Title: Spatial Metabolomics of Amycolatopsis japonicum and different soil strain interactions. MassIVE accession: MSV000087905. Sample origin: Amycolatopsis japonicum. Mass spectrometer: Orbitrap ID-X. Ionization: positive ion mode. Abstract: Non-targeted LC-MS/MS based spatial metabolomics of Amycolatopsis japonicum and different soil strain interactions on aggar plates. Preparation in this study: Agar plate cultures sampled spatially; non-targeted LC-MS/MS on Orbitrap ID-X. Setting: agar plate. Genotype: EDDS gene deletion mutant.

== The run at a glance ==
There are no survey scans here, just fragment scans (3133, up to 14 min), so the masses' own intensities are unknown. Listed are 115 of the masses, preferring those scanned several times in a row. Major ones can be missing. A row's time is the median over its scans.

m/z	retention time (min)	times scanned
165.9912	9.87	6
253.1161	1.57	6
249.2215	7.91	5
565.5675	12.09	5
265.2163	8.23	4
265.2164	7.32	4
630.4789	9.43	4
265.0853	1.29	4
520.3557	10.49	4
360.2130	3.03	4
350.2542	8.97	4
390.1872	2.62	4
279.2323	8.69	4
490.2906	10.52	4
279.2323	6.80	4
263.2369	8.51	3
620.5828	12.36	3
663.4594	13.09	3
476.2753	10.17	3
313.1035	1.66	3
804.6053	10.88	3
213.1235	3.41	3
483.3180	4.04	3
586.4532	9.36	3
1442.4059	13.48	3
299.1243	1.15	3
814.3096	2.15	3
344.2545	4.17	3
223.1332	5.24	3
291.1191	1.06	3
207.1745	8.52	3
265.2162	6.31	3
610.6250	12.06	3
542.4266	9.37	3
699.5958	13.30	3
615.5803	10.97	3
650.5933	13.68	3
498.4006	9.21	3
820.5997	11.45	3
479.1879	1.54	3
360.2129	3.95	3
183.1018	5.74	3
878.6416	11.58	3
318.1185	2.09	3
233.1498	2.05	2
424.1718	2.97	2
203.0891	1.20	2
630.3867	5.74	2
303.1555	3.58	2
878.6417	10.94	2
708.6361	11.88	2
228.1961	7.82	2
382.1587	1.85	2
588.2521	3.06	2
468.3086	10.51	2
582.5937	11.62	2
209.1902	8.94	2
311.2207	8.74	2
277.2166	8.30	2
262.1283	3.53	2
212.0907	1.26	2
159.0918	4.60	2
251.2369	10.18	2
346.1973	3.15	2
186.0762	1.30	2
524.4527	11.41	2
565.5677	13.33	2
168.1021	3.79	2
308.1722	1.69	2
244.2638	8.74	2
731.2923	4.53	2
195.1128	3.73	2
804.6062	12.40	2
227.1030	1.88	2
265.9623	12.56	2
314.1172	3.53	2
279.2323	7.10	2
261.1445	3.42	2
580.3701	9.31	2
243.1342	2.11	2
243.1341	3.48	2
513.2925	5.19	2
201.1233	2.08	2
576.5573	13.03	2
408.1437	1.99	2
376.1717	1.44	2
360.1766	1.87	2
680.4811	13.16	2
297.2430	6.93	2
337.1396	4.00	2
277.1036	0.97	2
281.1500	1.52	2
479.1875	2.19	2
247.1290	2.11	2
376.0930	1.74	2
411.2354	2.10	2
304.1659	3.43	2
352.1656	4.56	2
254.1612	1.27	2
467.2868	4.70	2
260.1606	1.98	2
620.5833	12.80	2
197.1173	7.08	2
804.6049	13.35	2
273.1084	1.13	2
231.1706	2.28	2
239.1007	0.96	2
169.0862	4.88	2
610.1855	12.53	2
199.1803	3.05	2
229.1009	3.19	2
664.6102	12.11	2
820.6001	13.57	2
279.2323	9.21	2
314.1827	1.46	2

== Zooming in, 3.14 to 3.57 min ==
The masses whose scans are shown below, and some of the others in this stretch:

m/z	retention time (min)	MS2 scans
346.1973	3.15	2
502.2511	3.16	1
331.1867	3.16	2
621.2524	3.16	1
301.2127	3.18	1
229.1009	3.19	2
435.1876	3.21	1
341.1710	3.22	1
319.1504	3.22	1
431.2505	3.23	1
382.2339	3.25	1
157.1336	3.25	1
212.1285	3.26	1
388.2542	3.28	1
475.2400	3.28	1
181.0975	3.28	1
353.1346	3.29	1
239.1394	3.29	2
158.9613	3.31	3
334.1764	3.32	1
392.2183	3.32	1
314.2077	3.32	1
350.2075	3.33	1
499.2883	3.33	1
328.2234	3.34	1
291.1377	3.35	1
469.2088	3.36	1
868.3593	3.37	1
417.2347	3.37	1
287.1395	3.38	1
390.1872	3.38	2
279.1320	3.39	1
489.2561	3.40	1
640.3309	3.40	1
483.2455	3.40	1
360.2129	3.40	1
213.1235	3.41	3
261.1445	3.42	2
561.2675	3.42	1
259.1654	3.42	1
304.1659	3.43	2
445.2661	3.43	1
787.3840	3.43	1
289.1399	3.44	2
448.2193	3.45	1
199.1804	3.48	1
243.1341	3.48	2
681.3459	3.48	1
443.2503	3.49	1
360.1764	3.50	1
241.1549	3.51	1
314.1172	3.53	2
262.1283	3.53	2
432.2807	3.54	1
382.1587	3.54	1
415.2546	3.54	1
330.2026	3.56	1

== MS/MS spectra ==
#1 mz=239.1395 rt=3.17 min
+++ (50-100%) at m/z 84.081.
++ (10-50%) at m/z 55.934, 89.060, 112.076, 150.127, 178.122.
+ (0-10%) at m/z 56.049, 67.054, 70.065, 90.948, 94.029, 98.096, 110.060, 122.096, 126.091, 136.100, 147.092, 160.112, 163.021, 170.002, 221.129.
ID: Ion formula probably C12H19N2O3+. Estimated probability 0.81.
Peaks:
- 221.129: C12H17N2O2+ (loss of H2O)
- 178.122: C11H16NO+ (loss of CH3NO2)
- 160.112: C11H14N+ (loss of CH5NO3)
- 150.127: C10H16N+ (loss of C2H3NO3)
- 147.092: C9H11N2+ (loss of C3H8O3)
- 126.091: C7H12NO+
- 122.096: C8H12N+
- 112.076: C6H10NO+
- 110.060: C6H8NO+
- 98.096: C6H12N+
- 94.029: C5H4NO+
- 84.081: C5H10N+
- 70.065: C4H8N+
- 67.054: C5H7+
- 56.049: C3H6N+

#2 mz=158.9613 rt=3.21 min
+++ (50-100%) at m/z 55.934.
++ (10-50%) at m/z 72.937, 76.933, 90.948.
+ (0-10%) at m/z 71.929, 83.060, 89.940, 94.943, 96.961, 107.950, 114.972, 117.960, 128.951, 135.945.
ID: Likely inorganic or metal-containing ion. Estimated probability 0.80.

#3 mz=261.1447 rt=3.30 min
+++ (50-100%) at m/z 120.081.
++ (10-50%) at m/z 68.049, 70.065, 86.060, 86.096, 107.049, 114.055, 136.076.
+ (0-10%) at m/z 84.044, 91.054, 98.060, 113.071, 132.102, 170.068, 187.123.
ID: Likely formula C11H20N2O5 ([M+H]+, ion C11H21N2O5+). Estimated probability 0.95. Class: Carboxylic acids and derivatives.
Possible structures for C11H20N2O5 [M+H]+ (probability):
- Glu-Leu, CC(C)CC(NC(=O)C(N)CCC(=O)O)C(=O)O: 28%
- glutamylisoleucine, CCC(C)C(NC(=O)C(N)CCC(=O)O)C(=O)O: 6%
- other: 66%
Peaks:
- 136.076: C8H10NO+
- 120.081: C8H10N+
- 114.055: C5H8NO2+
- 107.049: C7H7O+
- 98.060: C5H8NO+
- 86.096: C5H12N+
- 86.060: C4H8NO+
- 84.044: C4H6NO+
- 70.065: C4H8N+
- 68.049: C4H6N+

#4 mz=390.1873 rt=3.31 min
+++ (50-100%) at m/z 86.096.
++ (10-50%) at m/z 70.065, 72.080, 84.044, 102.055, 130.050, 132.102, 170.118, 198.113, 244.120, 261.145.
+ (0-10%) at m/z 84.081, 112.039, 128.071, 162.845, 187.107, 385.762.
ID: Likely formula C16H27N3O8 ([M+H]+, ion C16H28N3O8+). Estimated probability 0.97. Class: Carboxylic acids and derivatives.
Possible structures for C16H27N3O8 [M+H]+ (probability):
- CC(C)CC(NC(=O)CCC(NC(=O)CCC(N)C(=O)O)C(=O)O)C(=O)O (in silico): 19%
- other: 81%
Peaks:
- 244.120: C14H16N2O2+•
- 198.113: C10H16NO3+
- 187.107: C8H15N2O3+
- 170.118: C9H16NO2+
- 132.102: C6H14NO2+
- 130.050: C5H8NO3+
- 128.071: C6H10NO2+
- 112.039: C5H6NO2+
- 102.055: C4H8NO2+
- 86.096: C5H12N+
- 84.081: C5H10N+
- 84.044: C4H6NO+
- 72.080: C4H10N+
- 70.065: C4H8N+

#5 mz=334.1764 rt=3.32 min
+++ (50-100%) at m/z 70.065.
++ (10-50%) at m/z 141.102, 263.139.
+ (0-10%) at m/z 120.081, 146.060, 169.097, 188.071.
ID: Likely Ala-Pro-Phe, CC(N)C(=O)N1CCCC1C(=O)NC(Cc1ccccc1)C(=O)O or a close isomer (C17H23N3O4, [M+H]+). Estimated probability 0.75. Class: Polypeptides.
Peaks:
- 263.139: C14H19N2O3+ (loss of C3H5NO)
- 188.071: C11H10NO2+
- 169.097: C8H13N2O2+
- 141.102: C7H13N2O+
- 120.081: C8H10N+
- 70.065: C4H8N+

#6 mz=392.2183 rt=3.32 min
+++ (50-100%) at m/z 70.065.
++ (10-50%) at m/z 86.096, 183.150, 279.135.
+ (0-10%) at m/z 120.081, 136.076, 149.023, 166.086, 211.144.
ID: [M+H]+ of C20H29N3O5; a weak lead is Ile-Pro-Tyr, CCC(C)C(N)C(=O)N1CCCC1C(=O)NC(Cc1ccc(O)cc1)C(=O)O or something close to it. Estimated probability 0.53. Class: Carboxylic acids and derivatives.
Possible structures for C20H29N3O5 [M+H]+ (probability):
- Ile-Pro-Tyr, CCC(C)C(N)C(=O)N1CCCC1C(=O)NC(Cc1ccc(O)cc1)C(=O)O: 29%
- Leu-Pro-Tyr, CC(C)CC(N)C(=O)N1CCCC1C(=O)NC(Cc1ccc(O)cc1)C(=O)O: 15%
- other: 56%
Peaks:
- 183.150: C10H19N2O+
- 166.086: C9H12NO2+
- 120.081: C8H10N+
- 86.096: C5H12N+
- 70.065: C4H8N+

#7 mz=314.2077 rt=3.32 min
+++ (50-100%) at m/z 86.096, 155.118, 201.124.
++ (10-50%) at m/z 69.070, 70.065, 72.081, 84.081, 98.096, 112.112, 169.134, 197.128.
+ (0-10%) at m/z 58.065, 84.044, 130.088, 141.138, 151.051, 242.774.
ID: Likely formula C15H27N3O4 ([M+H]+, ion C15H28N3O4+). Estimated probability 0.77. Class: Carboxylic acids and derivatives.
Peaks:
- 201.124: C9H17N2O3+
- 197.128: C10H17N2O2+
- 169.134: C9H17N2O+
- 155.118: C8H15N2O+
- 151.051: C7H7N2O2+
- 141.138: C8H17N2+
- 112.112: C7H14N+
- 98.096: C6H12N+
- 86.096: C5H12N+
- 84.081: C5H10N+
- 84.044: C4H6NO+
- 72.081: C4H10N+
- 70.065: C4H8N+
- 69.070: C5H9+
- 58.065: C3H8N+

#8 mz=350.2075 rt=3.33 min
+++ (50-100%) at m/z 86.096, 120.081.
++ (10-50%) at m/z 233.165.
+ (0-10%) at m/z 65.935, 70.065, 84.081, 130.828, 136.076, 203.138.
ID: [M+H]+ of C18H27N3O4; a weak lead is Phe-Ile-Ala, CCC(C)C(NC(=O)C(N)Cc1ccccc1)C(=O)NC(C)C(=O)O or something close to it. Estimated probability 0.52. Class: Polypeptides.
Possible structures for C18H27N3O4 [M+H]+ (probability):
- Phe-Ile-Ala, CCC(C)C(NC(=O)C(N)Cc1ccccc1)C(=O)NC(C)C(=O)O: 6%
- Leu-Phe-Ala, CC(C)CC(N)C(=O)NC(Cc1ccccc1)C(=O)NC(C)C(=O)O: 6%
- Ile-Phe-Ala, CCC(C)C(N)C(=O)NC(Cc1ccccc1)C(=O)NC(C)C(=O)O: 4%
- Phe-Ala-Ile, CCC(C)C(NC(=O)C(C)NC(=O)C(N)Cc1ccccc1)C(=O)O: 3%
- other: 81%
Peaks:
- 233.165: C14H21N2O+
- 120.081: C8H10N+
- 86.096: C5H12N+
- 84.081: C5H10N+
- 70.065: C4H8N+

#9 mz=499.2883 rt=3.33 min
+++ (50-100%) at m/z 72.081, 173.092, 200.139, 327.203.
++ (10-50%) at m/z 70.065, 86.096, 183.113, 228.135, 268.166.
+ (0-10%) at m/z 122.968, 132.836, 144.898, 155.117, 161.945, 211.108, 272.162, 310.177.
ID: Likely formula C22H38N6O7 ([M+H]+, ion C22H39N6O7+). Estimated probability 0.92. Class: Polypeptides.
Peaks:
- 327.203: C15H27N4O4+
- 310.177: C15H24N3O4+
- 268.166: C13H22N3O3+
- 211.108: C10H15N2O3+
- 200.139: C9H18N3O2+
- 183.113: C9H15N2O2+
- 173.092: C7H13N2O3+
- 86.096: C5H12N+
- 72.081: C4H10N+
- 70.065: C4H8N+

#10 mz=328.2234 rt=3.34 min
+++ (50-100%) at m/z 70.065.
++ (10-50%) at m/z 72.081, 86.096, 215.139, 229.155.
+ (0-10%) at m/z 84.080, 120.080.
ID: Likely formula C16H29N3O4 ([M+H]+, ion C16H30N3O4+). Estimated probability 0.97.
Possible structures for C16H29N3O4 [M+H]+ (probability):
- Ile-Pro-Val, CCC(C)C(N)C(=O)N1CCCC1C(=O)NC(C(=O)O)C(C)C: 28%
- Leu-Pro-Val, CC(C)CC(N)C(=O)N1CCCC1C(=O)NC(C(=O)O)C(C)C: 10%
- CCC(C)C(NC(=O)C1CCCN1C(=O)C(N)C(C)C)C(=O)O: 3%
- other: 59%
Peaks:
- 229.155: C11H21N2O3+ (loss of C5H9NO)
- 215.139: C10H19N2O3+
- 120.080: C8H10N+
- 86.096: C5H12N+
- 84.080: C5H10N+
- 72.081: C4H10N+
- 70.065: C4H8N+

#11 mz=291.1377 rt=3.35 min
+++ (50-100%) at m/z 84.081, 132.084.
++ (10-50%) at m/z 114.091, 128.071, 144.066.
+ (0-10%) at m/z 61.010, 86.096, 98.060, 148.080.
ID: Ion formula probably C12H23N2O4S+. Estimated probability 0.61.
Peaks:
- 148.080: C6H14NOS+
- 144.066: C6H10NO3+
- 132.084: C6H14NS+
- 128.071: C6H10NO2+
- 114.091: C6H12NO+
- 98.060: C5H8NO+
- 86.096: C5H12N+
- 84.081: C5H10N+
- 61.010: C2H5S+

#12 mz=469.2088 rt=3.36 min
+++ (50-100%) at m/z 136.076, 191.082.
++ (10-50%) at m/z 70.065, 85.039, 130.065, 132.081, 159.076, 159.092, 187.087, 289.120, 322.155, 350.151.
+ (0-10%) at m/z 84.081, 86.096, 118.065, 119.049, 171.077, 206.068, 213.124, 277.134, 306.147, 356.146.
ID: [M+H]+ of C24H28N4O6; a weak lead is CC(O)C(NC(=O)C(Cc1c[nH]c2ccccc12)NC(=O)C(N)Cc1ccc(O)cc1)C(=O)O or something close to it. Estimated probability 0.60. Class: Polypeptides.
Peaks:
- 350.151: C20H20N3O3+
- 322.155: C19H20N3O2+
- 289.120: C18H15N3O+•
- 277.134: C18H17N2O+
- 213.124: C10H17N2O3+
- 191.082: C10H11N2O2+
- 187.087: C11H11N2O+
- 171.077: C7H11N2O3+
- 159.092: C10H11N2+
- 159.076: C6H11N2O3+
- 136.076: C8H10NO+
- 132.081: C9H10N+
- 130.065: C9H8N+
- 119.049: C8H7O+
- 118.065: C8H8N+
- 86.096: C5H12N+
- 85.039: C3H5N2O+
- 84.081: C5H10N+
- 70.065: C4H8N+

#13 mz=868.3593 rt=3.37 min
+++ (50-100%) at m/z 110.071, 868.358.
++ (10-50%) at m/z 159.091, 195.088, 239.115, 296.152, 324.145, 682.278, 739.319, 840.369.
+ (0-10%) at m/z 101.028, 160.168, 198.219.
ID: Ion formula probably C38H58N7O12S2+. This ion alone may not settle the call. Estimated probability 0.73.
Peaks:
- 868.358: C38H58N7O12S2+ precursor
- 296.152: C12H26NO5S+
- 159.091: C10H11N2+
- 110.071: C5H8N3+

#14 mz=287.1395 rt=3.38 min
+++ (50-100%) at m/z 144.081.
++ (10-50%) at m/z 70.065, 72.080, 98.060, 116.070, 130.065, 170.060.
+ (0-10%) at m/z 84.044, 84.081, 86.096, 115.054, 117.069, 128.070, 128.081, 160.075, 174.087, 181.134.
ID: Ion formula C16H19N2O3+; adduct and structure open. Estimated probability 0.99. Class: Carboxylic acids and derivatives.
Peaks:
- 170.060: C11H8NO+
- 160.075: C10H10NO+
- 144.081: C10H10N+
- 130.065: C9H8N+
- 128.070: C6H10NO2+
- 116.070: C5H10NO2+
- 98.060: C5H8NO+
- 86.096: C5H12N+
- 84.081: C5H10N+
- 72.080: C4H10N+
- 70.065: C4H8N+

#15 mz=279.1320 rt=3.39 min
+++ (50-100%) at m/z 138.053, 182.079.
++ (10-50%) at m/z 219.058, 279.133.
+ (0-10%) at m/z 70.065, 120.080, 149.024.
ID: Likely formula C12H20N2O4 ([M+Na]+, ion C12H20N2NaO4+). Estimated probability 0.99. Class: Carboxylic acids and derivatives.
Possible structures for C12H20N2O4 [M+Na]+ (probability):
- CC(=O)NC(C(=O)N1CCCC1C(=O)O)C(C)C: 26%
- other: 74%
Peaks:
- 279.133: C12H20N2NaO4+ precursor
- 182.079: C7H13NNaO3+ (loss of C5H7NO)
- 149.024: C8H5O3+
- 138.053: C5H9NNaO2+
- 70.065: C4H8N+

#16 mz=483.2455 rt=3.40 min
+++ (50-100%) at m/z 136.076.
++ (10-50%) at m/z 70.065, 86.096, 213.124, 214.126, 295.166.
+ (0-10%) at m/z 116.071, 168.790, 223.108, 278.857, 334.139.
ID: Ion formula probably C22H35N4O8+. This ion alone may not settle the call. Estimated probability 0.51.
Peaks:
- 334.139: C16H20N3O5+
- 223.108: C11H15N2O3+
- 213.124: C10H17N2O3+
- 136.076: C8H10NO+
- 116.071: C5H10NO2+
- 86.096: C5H12N+
- 70.065: C4H8N+

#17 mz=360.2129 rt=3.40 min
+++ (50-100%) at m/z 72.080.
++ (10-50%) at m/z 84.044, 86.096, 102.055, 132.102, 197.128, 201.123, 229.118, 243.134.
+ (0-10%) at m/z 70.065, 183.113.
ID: Likely formula C16H29N3O6 ([M+H]+, ion C16H30N3O6+). Estimated probability 0.97.
Possible structures for C16H29N3O6 [M+H]+ (probability):
- Val-Glu-Ile, CCC(C)C(NC(=O)C(CCC(=O)O)NC(=O)C(N)C(C)C)C(=O)O: 7%
- Glu-Val-Ile, CCC(C)C(NC(=O)C(NC(=O)C(N)CCC(=O)O)C(C)C)C(=O)O: 3%
- other: 90%
Peaks:
- 243.134: C11H19N2O4+
- 229.118: C10H17N2O4+
- 201.123: C9H17N2O3+
- 197.128: C10H17N2O2+
- 183.113: C9H15N2O2+
- 132.102: C6H14NO2+
- 102.055: C4H8NO2+
- 86.096: C5H12N+
- 84.044: C4H6NO+
- 72.080: C4H10N+
- 70.065: C4H8N+

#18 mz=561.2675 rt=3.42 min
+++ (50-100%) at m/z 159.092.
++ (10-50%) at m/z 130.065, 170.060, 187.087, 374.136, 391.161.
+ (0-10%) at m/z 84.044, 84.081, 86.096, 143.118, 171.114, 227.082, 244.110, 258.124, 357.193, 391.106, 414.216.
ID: Candidate ion formulas, none certain: C26H37N6O8+, score 0.09. Low-mass fragments fit 159.092 C10H11N2+, 143.118 C7H15N2O+, 130.065 C9H8N+, 86.096 C5H12N+, 84.081 C5H10N+, 84.044 C4H6NO+. Often a marker: 159.092 (tryptophan immonium); isomers are possible.

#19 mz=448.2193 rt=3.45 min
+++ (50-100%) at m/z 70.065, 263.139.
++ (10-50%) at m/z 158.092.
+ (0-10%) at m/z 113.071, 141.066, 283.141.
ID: Likely formula C21H29N5O6 ([M+H]+, ion C21H30N5O6+). Estimated probability 0.96.
Possible structures for C21H29N5O6 [M+H]+ (probability):
- CC(NC(=O)C(N)CC(N)=O)C(=O)N1CCCC1C(=O)NC(Cc1ccccc1)C(=O)O (in silico): 13%
- NCC(=O)NC(CCC(N)=O)C(=O)N1CCCC1C(=O)NC(Cc1ccccc1)C(=O)O: 10%
- other: 77%
Peaks:
- 263.139: C14H19N2O3+
- 158.092: C6H12N3O2+
- 141.066: C6H9N2O2+
- 70.065: C4H8N+

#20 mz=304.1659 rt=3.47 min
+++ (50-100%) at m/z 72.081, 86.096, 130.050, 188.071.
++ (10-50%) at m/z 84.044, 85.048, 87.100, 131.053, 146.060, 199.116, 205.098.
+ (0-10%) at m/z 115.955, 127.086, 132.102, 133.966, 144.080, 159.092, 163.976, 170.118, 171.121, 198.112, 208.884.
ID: Likely Val-trp, CC(C)C(N)C(=O)NC(Cc1c[nH]c2ccccc12)C(=O)O or a close isomer (C16H21N3O3, [M+H]+). Estimated probability 0.77. Class: Carboxylic acids and derivatives.
Possible structures for C16H21N3O3 [M+H]+ (probability):
- Val-trp, CC(C)C(N)C(=O)NC(Cc1c[nH]c2ccccc12)C(=O)O: 26%
- 2-(2-aminopentanoylamino)-3-(1H-indol-3-yl)propanoic acid, CCCC(N)C(=O)NC(Cc1c[nH]c2ccccc12)C(=O)O: 6%
- other: 68%
Peaks:
- 205.098: C11H13N2O2+ (loss of C5H9NO)
- 198.112: C10H16NO3+
- 188.071: C11H10NO2+
- 170.118: C9H16NO2+
- 159.092: C10H11N2+
- 146.060: C9H8NO+
- 144.080: C10H10N+
- 132.102: C6H14NO2+
- 130.050: C5H8NO3+
- 127.086: C6H11N2O+
- 86.096: C5H12N+
- 84.044: C4H6NO+
- 72.081: C4H10N+

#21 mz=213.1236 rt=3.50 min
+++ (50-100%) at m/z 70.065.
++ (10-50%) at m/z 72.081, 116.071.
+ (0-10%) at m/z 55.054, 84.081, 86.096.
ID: Likely formula C10H16N2O3 ([M+H]+, ion C10H17N2O3+). Estimated probability 0.99. Class: Carboxylic acids and derivatives.
Possible structures for C10H16N2O3 [M+H]+ (probability):
- Pro-Pro, O=C(O)C1CCCN1C(=O)C1CCCN1: 36%
- other: 64%
Peaks:
- 116.071: C5H10NO2+ (loss of C5H7NO)
- 86.096: C5H12N+
- 84.081: C5H10N+
- 72.081: C4H10N+
- 70.065: C4H8N+
- 55.054: C4H7+

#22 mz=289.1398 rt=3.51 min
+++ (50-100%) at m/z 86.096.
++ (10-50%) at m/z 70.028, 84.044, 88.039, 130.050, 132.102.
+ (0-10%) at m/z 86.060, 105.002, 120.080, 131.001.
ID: Likely formula C12H20N2O6 ([M+H]+, ion C12H21N2O6+). Estimated probability 0.96. Class: Carboxylic acids and derivatives.
Peaks:
- 132.102: C6H14NO2+
- 130.050: C5H8NO3+
- 120.080: C8H10N+
- 88.039: C3H6NO2+
- 86.096: C5H12N+
- 86.060: C4H8NO+
- 84.044: C4H6NO+
- 70.028: C3H4NO+

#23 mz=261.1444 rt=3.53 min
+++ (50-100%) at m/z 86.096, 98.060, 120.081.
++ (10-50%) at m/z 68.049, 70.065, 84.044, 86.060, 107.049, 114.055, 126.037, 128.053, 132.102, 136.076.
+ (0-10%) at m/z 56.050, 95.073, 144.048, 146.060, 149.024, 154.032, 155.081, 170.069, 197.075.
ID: Likely formula C11H20N2O5 ([M+H]+, ion C11H21N2O5+). Estimated probability 0.95. Class: Carboxylic acids and derivatives.
Possible structures for C11H20N2O5 [M+H]+ (probability):
- Glu-Leu, CC(C)CC(NC(=O)C(N)CCC(=O)O)C(=O)O: 28%
- glutamylisoleucine, CCC(C)C(NC(=O)C(N)CCC(=O)O)C(=O)O: 6%
- other: 66%
Peaks:
- 155.081: C7H11N2O2+
- 146.060: C9H8NO+
- 136.076: C8H10NO+
- 132.102: C6H14NO2+
- 120.081: C8H10N+
- 114.055: C5H8NO2+
- 107.049: C7H7O+
- 98.060: C5H8NO+
- 86.096: C5H12N+
- 86.060: C4H8NO+
- 84.044: C4H6NO+
- 70.065: C4H8N+
- 68.049: C4H6N+
- 56.050: C3H6N+

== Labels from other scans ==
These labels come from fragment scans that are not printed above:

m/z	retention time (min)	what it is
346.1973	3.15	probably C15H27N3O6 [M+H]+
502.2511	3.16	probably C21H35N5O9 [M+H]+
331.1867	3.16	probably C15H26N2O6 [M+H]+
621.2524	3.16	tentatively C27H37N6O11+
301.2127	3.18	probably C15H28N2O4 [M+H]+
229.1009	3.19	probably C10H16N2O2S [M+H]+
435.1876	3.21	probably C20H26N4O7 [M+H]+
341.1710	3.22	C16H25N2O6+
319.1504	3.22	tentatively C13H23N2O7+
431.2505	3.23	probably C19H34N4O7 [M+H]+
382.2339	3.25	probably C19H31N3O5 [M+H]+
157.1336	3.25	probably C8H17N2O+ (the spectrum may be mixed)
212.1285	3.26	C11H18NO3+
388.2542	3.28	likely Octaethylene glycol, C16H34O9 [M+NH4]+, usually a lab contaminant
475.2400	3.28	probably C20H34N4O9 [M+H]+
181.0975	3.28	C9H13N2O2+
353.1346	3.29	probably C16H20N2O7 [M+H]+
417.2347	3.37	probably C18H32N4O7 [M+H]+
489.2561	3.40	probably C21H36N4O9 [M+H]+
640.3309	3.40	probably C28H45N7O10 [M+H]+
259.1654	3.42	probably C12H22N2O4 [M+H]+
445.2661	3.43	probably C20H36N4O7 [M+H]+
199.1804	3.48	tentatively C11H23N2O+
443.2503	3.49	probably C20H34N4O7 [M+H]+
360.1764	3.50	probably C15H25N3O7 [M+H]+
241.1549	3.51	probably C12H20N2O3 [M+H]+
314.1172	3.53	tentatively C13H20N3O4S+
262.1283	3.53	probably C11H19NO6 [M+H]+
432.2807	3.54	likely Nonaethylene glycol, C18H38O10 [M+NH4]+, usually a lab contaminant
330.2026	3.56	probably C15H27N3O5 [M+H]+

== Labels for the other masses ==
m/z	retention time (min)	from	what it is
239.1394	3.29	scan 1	tentatively C12H19N2O3+
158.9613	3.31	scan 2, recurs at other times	probably an inorganic or metal-containing ion (perhaps background, or a peak's tail)
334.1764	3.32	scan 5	likely Ala-Pro-Phe or an isomer, C17H23N3O4 [M+H]+
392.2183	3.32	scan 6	tentatively Ile-Pro-Tyr or an isomer, C20H29N3O5 [M+H]+
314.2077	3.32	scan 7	probably C15H27N3O4 [M+H]+
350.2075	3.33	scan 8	tentatively Phe-Ile-Ala or an isomer, C18H27N3O4 [M+H]+
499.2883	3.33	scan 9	probably C22H38N6O7 [M+H]+
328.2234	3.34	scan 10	probably C16H29N3O4 [M+H]+
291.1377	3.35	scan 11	tentatively C12H23N2O4S+
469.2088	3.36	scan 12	tentatively CC(O)C(NC(=O)C(Cc1c[nH]c2ccccc12)NC(=O)C(N)Cc1ccc(O)cc1)C(=O)O or an isomer, C24H28N4O6 [M+H]+
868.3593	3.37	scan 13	tentatively C38H58N7O12S2+
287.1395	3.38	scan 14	C16H19N2O3+
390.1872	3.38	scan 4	probably C16H27N3O8 [M+H]+
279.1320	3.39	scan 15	probably C12H20N2O4 [M+Na]+
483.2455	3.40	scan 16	tentatively C22H35N4O8+
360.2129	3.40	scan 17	probably C16H29N3O6 [M+H]+
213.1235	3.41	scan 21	probably C10H16N2O3 [M+H]+
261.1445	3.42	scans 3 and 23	probably C11H20N2O5 [M+H]+
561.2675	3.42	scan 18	unknown
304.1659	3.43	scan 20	likely Val-trp or an isomer, C16H21N3O3 [M+H]+
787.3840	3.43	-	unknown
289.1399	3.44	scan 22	probably C12H20N2O6 [M+H]+
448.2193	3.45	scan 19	probably C21H29N5O6 [M+H]+
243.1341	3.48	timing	probably [M+H-H2O]+ of the molecule that gives 261.1445 (C11H20N2O5)
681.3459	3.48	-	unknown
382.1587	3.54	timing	probably [M+Na]+ of the molecule that gives 360.1764 (C15H25N3O7)
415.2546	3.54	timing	probably [M+H]+ of the molecule that gives 432.2807 (likely Nonaethylene glycol), usually a lab contaminant

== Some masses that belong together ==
- At 3.42 min, 2 masses probably come from one molecule, C11H20N2O5: 261.1445 [M+H]+ and 243.1341 [M+H-H2O]+.
- At 3.50 min, 2 masses probably come from one molecule, C15H25N3O7: 360.1764 [M+H]+ and 382.1587 [M+Na]+.
- At 3.54 min, 2 masses probably come from one molecule, likely Nonaethylene glycol (C18H38O10), usually a lab contaminant: 432.2807 [M+NH4]+ and 415.2546 [M+H]+.